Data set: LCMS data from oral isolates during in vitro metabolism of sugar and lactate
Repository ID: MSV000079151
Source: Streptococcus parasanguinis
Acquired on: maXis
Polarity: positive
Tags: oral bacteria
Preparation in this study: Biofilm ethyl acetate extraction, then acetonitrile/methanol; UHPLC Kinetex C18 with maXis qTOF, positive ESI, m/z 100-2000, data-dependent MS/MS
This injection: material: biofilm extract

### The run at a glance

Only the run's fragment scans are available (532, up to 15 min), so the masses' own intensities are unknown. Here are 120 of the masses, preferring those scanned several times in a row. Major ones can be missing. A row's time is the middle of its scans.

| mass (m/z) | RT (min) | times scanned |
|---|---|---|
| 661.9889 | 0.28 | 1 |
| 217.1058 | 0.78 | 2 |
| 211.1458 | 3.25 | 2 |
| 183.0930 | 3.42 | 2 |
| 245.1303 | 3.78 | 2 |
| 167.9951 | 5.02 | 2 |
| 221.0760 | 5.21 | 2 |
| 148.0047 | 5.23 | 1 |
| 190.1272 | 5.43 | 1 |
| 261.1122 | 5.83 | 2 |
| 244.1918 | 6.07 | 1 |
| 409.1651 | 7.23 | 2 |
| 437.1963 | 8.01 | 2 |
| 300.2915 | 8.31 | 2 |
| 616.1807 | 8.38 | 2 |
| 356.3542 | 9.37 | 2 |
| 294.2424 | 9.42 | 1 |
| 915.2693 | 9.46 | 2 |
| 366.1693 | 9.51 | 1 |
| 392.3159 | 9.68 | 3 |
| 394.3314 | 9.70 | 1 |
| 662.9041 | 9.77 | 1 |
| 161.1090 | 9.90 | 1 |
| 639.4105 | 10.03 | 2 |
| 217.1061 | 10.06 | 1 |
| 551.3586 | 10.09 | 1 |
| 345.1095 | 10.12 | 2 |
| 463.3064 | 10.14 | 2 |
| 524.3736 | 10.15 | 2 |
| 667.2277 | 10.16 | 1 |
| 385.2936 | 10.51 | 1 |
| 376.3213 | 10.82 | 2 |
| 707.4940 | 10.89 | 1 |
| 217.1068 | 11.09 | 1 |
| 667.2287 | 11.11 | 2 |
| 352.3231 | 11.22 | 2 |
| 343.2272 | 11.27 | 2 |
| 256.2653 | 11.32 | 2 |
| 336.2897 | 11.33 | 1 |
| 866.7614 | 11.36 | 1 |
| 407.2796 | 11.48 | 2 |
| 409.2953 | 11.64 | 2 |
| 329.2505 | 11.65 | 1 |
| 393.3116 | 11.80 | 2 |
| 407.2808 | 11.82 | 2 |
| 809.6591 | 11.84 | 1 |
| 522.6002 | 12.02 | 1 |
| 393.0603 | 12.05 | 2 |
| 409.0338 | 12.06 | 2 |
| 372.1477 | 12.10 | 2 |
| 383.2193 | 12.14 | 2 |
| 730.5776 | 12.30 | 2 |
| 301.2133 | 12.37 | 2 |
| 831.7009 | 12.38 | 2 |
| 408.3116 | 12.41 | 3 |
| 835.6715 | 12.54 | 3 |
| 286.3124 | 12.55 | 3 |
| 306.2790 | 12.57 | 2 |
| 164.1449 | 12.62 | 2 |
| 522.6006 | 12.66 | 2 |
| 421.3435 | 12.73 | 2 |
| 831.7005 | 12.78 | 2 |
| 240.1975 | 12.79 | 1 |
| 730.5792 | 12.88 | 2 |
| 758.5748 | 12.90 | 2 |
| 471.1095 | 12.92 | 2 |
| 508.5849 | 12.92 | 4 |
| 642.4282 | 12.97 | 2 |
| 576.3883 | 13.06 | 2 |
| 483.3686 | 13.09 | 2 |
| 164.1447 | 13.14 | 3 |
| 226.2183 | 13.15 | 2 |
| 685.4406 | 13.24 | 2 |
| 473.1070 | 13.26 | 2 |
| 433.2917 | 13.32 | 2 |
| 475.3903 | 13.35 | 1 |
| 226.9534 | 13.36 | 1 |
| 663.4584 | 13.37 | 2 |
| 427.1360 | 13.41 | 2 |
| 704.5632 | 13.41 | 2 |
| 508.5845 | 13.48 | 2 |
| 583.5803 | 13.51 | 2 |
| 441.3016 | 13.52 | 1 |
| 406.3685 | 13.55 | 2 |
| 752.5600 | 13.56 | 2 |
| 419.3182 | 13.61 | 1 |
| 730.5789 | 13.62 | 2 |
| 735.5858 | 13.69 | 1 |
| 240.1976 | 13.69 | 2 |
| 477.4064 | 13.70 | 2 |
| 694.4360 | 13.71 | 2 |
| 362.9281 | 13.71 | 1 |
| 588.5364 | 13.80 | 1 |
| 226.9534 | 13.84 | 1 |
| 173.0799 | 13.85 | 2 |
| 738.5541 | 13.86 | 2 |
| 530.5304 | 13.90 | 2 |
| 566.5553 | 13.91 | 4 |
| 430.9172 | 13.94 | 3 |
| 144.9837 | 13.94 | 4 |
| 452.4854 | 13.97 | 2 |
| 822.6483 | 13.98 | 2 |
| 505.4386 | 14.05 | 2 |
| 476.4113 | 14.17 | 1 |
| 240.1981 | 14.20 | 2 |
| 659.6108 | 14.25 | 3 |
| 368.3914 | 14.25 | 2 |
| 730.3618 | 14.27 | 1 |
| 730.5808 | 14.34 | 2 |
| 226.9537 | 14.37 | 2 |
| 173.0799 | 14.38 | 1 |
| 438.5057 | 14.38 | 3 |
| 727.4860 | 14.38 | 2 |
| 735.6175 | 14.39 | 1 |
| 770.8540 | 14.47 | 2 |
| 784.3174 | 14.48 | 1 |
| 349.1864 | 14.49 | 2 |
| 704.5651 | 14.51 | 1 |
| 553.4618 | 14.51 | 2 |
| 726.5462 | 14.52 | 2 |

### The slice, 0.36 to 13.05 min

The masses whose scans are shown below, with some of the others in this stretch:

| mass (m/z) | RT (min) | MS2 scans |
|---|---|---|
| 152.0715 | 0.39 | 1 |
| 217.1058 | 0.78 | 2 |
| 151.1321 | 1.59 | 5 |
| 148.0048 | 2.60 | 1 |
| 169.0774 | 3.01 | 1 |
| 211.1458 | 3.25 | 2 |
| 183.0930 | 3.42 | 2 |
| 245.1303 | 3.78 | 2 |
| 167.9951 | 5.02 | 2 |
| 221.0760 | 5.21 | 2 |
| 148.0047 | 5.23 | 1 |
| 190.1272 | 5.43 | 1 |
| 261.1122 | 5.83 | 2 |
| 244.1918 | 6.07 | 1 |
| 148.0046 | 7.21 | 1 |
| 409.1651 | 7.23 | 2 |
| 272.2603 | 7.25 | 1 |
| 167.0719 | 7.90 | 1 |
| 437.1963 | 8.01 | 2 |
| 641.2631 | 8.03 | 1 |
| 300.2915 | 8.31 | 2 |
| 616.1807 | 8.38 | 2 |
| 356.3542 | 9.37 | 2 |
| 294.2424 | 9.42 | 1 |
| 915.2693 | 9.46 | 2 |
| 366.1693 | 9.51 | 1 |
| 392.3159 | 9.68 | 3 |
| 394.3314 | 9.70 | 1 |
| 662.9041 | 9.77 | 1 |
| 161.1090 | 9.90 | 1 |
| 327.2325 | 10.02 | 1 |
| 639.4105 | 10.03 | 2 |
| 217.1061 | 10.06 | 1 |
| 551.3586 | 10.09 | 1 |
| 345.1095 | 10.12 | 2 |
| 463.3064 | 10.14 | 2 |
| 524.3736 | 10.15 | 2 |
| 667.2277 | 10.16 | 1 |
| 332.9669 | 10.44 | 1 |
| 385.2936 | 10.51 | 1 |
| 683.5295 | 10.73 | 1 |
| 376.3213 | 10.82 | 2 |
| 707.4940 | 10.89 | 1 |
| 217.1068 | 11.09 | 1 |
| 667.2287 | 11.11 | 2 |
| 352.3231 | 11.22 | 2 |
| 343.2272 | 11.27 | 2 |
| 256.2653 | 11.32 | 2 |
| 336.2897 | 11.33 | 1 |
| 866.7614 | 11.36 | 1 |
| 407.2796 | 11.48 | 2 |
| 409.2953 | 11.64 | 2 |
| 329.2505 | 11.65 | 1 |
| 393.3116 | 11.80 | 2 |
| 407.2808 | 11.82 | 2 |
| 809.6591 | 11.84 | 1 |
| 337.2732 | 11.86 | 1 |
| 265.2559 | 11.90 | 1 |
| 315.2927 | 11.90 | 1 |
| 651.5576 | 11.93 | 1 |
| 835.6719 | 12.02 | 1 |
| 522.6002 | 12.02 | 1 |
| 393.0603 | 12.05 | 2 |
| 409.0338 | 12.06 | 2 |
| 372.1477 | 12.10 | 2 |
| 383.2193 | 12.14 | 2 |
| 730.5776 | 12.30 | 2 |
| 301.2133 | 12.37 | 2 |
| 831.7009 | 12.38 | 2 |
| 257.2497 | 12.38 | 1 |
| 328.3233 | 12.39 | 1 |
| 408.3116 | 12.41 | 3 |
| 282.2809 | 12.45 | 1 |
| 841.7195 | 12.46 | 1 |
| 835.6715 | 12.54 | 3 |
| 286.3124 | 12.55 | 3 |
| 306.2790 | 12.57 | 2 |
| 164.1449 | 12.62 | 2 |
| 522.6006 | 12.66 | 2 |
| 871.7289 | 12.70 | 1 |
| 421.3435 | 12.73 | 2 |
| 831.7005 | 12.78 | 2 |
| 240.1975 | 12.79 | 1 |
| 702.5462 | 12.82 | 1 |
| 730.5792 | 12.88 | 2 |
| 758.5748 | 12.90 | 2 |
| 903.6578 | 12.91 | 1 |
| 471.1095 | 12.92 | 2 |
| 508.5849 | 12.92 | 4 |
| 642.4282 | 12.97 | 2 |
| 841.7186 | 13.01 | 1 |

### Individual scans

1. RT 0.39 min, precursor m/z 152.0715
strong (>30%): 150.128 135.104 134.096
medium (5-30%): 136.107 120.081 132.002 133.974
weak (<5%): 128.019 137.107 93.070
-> Ion formula probably C8H10NO2+. This ion alone may not settle the call. Much of the strong signal is not assigned to this ion.

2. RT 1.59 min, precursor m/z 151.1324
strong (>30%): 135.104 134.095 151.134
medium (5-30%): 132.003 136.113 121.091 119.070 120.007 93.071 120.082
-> Unassigned.

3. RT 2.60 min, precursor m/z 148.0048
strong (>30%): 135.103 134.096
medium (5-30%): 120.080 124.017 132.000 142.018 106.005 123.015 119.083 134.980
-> Ion formula probably C2H7NNaO3S+. Much of the strong signal is not assigned to this ion.

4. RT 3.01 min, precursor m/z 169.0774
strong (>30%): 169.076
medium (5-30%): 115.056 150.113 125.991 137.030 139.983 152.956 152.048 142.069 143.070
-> Ion formula probably C11H9N2+. A better scan would help confirm this.

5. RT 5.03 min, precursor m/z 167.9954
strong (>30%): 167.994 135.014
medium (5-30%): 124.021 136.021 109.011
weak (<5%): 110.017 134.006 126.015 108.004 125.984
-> Tentative: 2-Mercaptobenzothiazole (C7H5NS2, [M+H]+), S=c1[nH]c2ccccc2s1, or a close isomer. Class: Organoheterocyclic compounds / Benzothiazoles.
Peak assignments: m/z 109.011 C6H5S+ (CHNS lost); m/z 124.021 C6H6NS+ (CS lost); m/z 136.021 C7H6NS+ (S lost); m/z 167.994 precursor

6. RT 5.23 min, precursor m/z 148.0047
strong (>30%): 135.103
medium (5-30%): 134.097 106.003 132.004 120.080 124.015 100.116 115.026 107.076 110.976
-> Ion formula probably C2H7NNaO3S+. Much of the strong signal is not assigned to this ion.

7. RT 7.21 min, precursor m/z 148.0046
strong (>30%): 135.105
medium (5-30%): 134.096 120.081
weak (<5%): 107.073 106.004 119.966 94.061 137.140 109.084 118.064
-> Ion formula probably C2H7NNaO3S+. Much of the strong signal is not assigned to this ion.

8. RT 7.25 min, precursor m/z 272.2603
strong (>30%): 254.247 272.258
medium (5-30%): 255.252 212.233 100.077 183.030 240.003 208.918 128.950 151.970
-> The ion is C16H34NO2+.
Peak assignments: m/z 100.077 C5H10NO+ (C11H24O lost); m/z 254.247 C16H32NO+ (H2O lost); m/z 272.258 precursor

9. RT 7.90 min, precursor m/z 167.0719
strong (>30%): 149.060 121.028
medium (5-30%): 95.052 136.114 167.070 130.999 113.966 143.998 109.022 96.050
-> Ion C9H11O3+, likely [M+H]+ of C9H10O3; structure open.
Ranked candidates for C9H10O3 [M+H]+: 2-Ethoxybenzoic acid, CCOc1ccccc1C(=O)O: 15%; none of these: 85%
Peak assignments: m/z 121.028 C7H5O2+ (C2H6O lost); m/z 149.060 C9H9O2+ (H2O lost); m/z 167.070 precursor

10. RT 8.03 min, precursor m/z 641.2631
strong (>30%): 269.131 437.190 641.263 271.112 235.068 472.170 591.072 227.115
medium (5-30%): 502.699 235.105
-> Unassigned.

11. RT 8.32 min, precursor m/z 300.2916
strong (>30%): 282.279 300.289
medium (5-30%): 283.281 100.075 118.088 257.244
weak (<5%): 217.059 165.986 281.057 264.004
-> Ion C18H38NO2+, likely [M+H]+ of C18H37NO2; structure open.
Peak assignments: m/z 100.075 C5H10NO+; m/z 257.244 C16H33O2+ (C2H5N lost); m/z 282.279 C18H36NO+ (H2O lost); m/z 300.289 precursor

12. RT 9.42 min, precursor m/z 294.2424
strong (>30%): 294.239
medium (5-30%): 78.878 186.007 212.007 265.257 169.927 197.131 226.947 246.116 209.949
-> The ion is C16H33NNaO2+. This ion alone may not settle the call.

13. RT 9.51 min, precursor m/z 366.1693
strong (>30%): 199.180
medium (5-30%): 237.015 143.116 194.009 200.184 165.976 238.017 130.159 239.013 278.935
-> Ion C18H28N3OS2+, likely [M+H]+ of C18H27N3OS2; structure open. Likely class: Benzothiazoles.
Peak assignments: m/z 130.159 C8H20N+; m/z 143.116 C7H15N2O+; m/z 165.976 C7H4NS2+; m/z 194.009 C9H8NS2+ (C9H20N2O lost); m/z 199.180 C11H23N2O+ (C7H5NS2 lost); m/z 237.015 C10H9N2OS2+ (C8H19N lost)

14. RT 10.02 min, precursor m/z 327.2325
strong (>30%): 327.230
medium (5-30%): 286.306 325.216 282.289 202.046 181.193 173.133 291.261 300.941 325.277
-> The ion is C20H32NaO2+. This ion alone may not settle the call.

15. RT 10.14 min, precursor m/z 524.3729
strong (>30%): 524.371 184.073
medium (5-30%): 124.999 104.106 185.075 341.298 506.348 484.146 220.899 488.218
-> Level 3: LPC 18:0 | C26H54NO7P | [M+H]+.
Peak assignments: m/z 104.106 C5H14NO+; m/z 124.999 C2H6O4P+; m/z 524.371 precursor

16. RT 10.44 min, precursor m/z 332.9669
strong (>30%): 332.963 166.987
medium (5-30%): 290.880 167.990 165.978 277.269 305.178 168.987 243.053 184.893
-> Likely inorganic or metal-containing ion. A better scan would help confirm this.

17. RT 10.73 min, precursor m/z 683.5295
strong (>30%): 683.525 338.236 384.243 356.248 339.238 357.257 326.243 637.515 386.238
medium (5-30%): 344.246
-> Neutral losses: CH2O2 to 637.515.

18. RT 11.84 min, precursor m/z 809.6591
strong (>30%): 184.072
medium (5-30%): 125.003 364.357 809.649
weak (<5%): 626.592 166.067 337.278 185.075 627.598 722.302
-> Ion C47H90N2O6P+, likely [M+H]+ of C47H89N2O6P; structure open.
Peak assignments: m/z 166.067 C12H8N+; m/z 184.072 C5H15NO4P+; m/z 364.357 C24H46NO+; m/z 809.649 precursor

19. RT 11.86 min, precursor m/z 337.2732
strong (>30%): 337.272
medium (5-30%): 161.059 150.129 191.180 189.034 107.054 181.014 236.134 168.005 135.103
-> The ion is C19H38NaO3+. This ion alone may not settle the call.

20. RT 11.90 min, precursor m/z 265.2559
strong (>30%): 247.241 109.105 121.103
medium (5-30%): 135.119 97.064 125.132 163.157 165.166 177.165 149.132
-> Ion formula probably C18H33O+.
Peak assignments: m/z 97.064 C6H9O+ (C12H24 lost); m/z 125.132 C9H17+ (C9H16O lost); m/z 149.132 C11H17+ (C7H16O lost); m/z 177.165 C13H21+ (C5H12O lost); m/z 247.241 C18H31+ (H2O lost)

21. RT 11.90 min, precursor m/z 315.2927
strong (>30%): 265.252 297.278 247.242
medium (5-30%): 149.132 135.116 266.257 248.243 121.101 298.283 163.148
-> Ion C19H39O3+, likely [M+H]+ of C19H38O3; structure open. Likely class: Fatty Acyls.
Ranked candidates for C19H38O3 [M+H]+: methyl 10-hydroxyoctadecanoate, CCCCCCCCC(O)CCCCCCCCC(=O)OC: 15%; methyl 11-hydroxyoctadecanoate, CCCCCCCC(O)CCCCCCCCCC(=O)OC: 11%; Methyl 12-hydroxyoctadecanoate, CCCCCCC(O)CCCCCCCCCCC(=O)OC: 9%; methyl 13-hydroxyoctadecanoate, CCCCCC(O)CCCCCCCCCCCC(=O)OC: 9%; methyl (9R)-9-hydroxyoctadecanoate, CCCCCCCCCC(O)CCCCCCCC(=O)OC: 9%; none of these: 47%
Peak assignments: m/z 121.101 C9H13+; m/z 135.116 C10H15+; m/z 149.132 C11H17+; m/z 163.148 C12H19+; m/z 247.242 C18H31+; m/z 265.252 C18H33O+; m/z 297.278 C19H37O2+ (H2O lost)

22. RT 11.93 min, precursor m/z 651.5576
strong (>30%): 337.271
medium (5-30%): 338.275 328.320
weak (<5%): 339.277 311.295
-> Comes out with scan 21, and the two masses fit one molecule, C19H38O3, as [M+H]+ there and [2M+Na]+ here. So this ion is probably C38H76NaO6+.

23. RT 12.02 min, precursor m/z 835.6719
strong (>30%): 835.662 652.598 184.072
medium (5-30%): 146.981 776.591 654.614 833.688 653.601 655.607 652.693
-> Tentatively the lipid SM 44:4;O3 (C49H93N2O7P, [M+H-H2O]+).

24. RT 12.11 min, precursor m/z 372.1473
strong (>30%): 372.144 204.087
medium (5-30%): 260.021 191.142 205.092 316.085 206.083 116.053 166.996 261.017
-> Neutral losses: C4H8 to 316.085. Ranked ion formulas (unconfirmed): C17H26NO6S+ 0.13.

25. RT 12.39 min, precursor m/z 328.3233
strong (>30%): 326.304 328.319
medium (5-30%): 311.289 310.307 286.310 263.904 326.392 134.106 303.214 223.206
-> The ion is C20H42NO2+.

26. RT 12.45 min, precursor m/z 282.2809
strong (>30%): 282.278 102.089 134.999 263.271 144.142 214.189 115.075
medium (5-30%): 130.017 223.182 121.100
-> Ion formula probably C18H36NO+. A better scan would help confirm this. Much of the strong signal is not assigned to this ion.

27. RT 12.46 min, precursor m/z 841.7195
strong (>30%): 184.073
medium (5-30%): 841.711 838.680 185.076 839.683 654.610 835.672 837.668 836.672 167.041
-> Likely the lipid SM 44:2;O2 (C49H97N2O6P, [M+H]+).

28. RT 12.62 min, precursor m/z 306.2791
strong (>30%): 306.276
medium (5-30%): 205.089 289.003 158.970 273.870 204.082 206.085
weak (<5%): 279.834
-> The ion is C18H37NNaO+. This ion alone may not settle the call.

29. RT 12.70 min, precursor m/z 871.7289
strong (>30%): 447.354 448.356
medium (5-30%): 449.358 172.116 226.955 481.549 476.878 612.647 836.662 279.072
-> Ion formula probably C50H96N4NaO6+. This ion alone may not settle the call.
Peak assignments: m/z 481.549 C32H69N2+

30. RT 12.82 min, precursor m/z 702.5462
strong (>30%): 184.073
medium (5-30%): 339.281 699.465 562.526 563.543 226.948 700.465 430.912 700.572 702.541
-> Ion formula probably C39H77NO7P+.
Peak assignments: m/z 562.526 C33H73NO3P+ (C6H4O4 lost); m/z 563.543 C37H71O3+ (C2H6NO4P lost); m/z 702.541 precursor

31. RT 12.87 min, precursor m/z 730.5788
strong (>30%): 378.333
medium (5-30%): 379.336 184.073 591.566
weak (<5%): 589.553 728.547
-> Ion formula probably C41H81NO7P+.
Peak assignments: m/z 184.073 C5H15NO4P+; m/z 378.333 C24H44NO2+

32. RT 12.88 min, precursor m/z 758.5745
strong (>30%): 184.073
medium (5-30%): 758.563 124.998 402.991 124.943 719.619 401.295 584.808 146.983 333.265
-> Ion C42H81NO8P+, likely [M+H]+ of C42H80NO8P; structure open. Likely class: Glycerophospholipids.
Peak assignments: m/z 124.998 C2H6O4P+; m/z 146.983 C4H4O4P+; m/z 184.073 C5H15NO4P+; m/z 333.265 C18H37O5+; m/z 758.563 precursor

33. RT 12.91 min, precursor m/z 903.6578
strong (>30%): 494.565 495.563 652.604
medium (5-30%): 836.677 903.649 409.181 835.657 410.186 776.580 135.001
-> Ion formula probably C50H93N2NaO8P+. This ion alone may not settle the call.
Peak assignments: m/z 494.565 C34H72N+; m/z 495.563 C33H71N2+; m/z 903.649 precursor

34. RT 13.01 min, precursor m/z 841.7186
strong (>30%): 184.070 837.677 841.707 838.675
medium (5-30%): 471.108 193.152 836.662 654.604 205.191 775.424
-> Ion formula probably C49H98N2O6P+. A better scan would help confirm this. Much of the strong signal is not assigned to this ion.

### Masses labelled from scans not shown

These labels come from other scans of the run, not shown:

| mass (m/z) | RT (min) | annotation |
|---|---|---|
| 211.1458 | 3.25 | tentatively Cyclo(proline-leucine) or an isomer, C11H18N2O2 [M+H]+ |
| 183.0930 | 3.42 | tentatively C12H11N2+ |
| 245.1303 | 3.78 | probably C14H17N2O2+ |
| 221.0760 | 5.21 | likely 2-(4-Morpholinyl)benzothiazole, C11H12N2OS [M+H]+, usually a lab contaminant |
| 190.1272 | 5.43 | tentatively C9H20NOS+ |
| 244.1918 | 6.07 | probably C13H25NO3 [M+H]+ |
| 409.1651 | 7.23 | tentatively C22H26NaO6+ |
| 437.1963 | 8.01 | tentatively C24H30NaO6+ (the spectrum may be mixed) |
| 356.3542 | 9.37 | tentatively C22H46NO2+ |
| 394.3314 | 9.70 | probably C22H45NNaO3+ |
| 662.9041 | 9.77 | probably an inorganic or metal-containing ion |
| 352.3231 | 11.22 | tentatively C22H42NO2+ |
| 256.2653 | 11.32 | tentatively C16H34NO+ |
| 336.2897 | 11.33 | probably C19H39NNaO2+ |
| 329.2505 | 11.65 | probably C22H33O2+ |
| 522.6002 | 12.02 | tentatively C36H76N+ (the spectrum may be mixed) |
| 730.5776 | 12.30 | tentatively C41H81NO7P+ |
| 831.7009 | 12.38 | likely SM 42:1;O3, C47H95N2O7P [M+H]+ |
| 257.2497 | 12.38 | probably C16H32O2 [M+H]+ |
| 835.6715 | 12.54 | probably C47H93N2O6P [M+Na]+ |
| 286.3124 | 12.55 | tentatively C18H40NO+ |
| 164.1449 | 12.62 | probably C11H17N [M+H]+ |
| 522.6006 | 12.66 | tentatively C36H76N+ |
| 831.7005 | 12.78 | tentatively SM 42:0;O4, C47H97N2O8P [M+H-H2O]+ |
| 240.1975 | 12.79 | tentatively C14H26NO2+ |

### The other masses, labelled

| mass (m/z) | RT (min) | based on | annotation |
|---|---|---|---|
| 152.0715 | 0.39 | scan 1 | tentatively C8H10NO2+ (the spectrum may be mixed) |
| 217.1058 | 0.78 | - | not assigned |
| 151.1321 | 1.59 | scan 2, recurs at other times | not assigned (perhaps background, or a peak's tail) |
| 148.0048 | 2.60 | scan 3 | tentatively C2H7NNaO3S+ (the spectrum may be mixed) |
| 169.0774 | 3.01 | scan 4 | tentatively C11H9N2+ |
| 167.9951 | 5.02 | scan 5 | tentatively 2-Mercaptobenzothiazole or an isomer, C7H5NS2 [M+H]+, usually a lab contaminant |
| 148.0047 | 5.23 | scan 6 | tentatively C2H7NNaO3S+ (the spectrum may be mixed) |
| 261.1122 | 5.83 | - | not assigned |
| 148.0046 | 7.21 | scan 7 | tentatively C2H7NNaO3S+ (the spectrum may be mixed) |
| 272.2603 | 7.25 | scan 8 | C16H34NO2+ |
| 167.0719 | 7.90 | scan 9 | probably C9H10O3 [M+H]+ |
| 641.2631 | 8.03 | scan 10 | not assigned |
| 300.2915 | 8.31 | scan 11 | probably C18H37NO2 [M+H]+ |
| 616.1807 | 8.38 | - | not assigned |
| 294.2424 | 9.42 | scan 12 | probably C16H33NNaO2+ |
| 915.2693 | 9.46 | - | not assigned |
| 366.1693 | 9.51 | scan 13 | probably C18H27N3OS2 [M+H]+ |
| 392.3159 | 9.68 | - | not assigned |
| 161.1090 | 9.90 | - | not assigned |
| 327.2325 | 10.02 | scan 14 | probably C20H32NaO2+ |
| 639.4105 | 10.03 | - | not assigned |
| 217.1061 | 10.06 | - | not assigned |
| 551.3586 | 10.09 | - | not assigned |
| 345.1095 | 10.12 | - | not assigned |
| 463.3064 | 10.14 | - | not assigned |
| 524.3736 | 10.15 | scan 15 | LPC 18:0, C26H54NO7P [M+H]+ |
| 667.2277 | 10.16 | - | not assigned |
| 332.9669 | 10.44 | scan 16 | probably an inorganic or metal-containing ion |
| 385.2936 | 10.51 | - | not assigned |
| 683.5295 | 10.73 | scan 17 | not assigned |
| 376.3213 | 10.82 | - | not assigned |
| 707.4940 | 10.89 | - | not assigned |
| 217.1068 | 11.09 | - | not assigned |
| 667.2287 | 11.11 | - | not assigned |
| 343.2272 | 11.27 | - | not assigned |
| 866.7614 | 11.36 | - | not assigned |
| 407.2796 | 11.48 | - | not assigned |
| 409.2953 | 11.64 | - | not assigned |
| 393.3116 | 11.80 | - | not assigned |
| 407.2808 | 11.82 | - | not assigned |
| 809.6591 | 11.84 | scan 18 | probably C47H89N2O6P [M+H]+ |
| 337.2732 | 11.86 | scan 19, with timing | probably [M+Na]+ of the molecule that gives 315.2927 (C19H38O3) |
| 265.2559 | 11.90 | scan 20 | tentatively C18H33O+ |
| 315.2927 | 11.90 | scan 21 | probably C19H38O3 [M+H]+ |
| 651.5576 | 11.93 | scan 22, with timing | probably [2M+Na]+ of the molecule that gives 315.2927 (C19H38O3) |
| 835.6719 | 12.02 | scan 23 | tentatively SM 44:4;O3, C49H93N2O7P [M+H-H2O]+ |
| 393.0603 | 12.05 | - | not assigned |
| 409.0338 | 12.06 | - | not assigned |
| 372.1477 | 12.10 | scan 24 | not assigned |
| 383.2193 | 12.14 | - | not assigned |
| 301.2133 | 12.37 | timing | probably [M+2Na-H]+ of the molecule that gives 257.2497 (C16H32O2) |
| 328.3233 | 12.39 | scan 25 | probably C20H42NO2+ |
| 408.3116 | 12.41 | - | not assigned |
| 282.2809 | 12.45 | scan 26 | tentatively C18H36NO+ (the spectrum may be mixed) |
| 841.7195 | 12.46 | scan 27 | likely SM 44:2;O2, C49H97N2O6P [M+H]+ |
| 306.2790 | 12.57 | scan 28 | probably C18H37NNaO+ |
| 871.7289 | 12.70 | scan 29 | tentatively C50H96N4NaO6+ |
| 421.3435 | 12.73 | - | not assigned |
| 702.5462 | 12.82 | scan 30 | tentatively C39H77NO7P+ |
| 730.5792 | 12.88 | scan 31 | tentatively C41H81NO7P+ |
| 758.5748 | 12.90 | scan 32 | probably C42H80NO8P [M+H]+ |
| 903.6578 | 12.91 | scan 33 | tentatively C50H93N2NaO8P+ |
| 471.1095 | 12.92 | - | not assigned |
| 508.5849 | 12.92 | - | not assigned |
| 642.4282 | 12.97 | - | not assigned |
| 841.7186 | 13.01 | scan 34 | tentatively C49H98N2O6P+ (the spectrum may be mixed) |

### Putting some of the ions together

- At 11.90 min, 3 masses probably come from one molecule, C19H38O3: 315.2927 [M+H]+, 337.2732 [M+Na]+ and 651.5576 [2M+Na]+.
- At 12.38 min, 2 masses probably come from one molecule, C16H32O2: 257.2497 [M+H]+ and 301.2133 [M+2Na-H]+.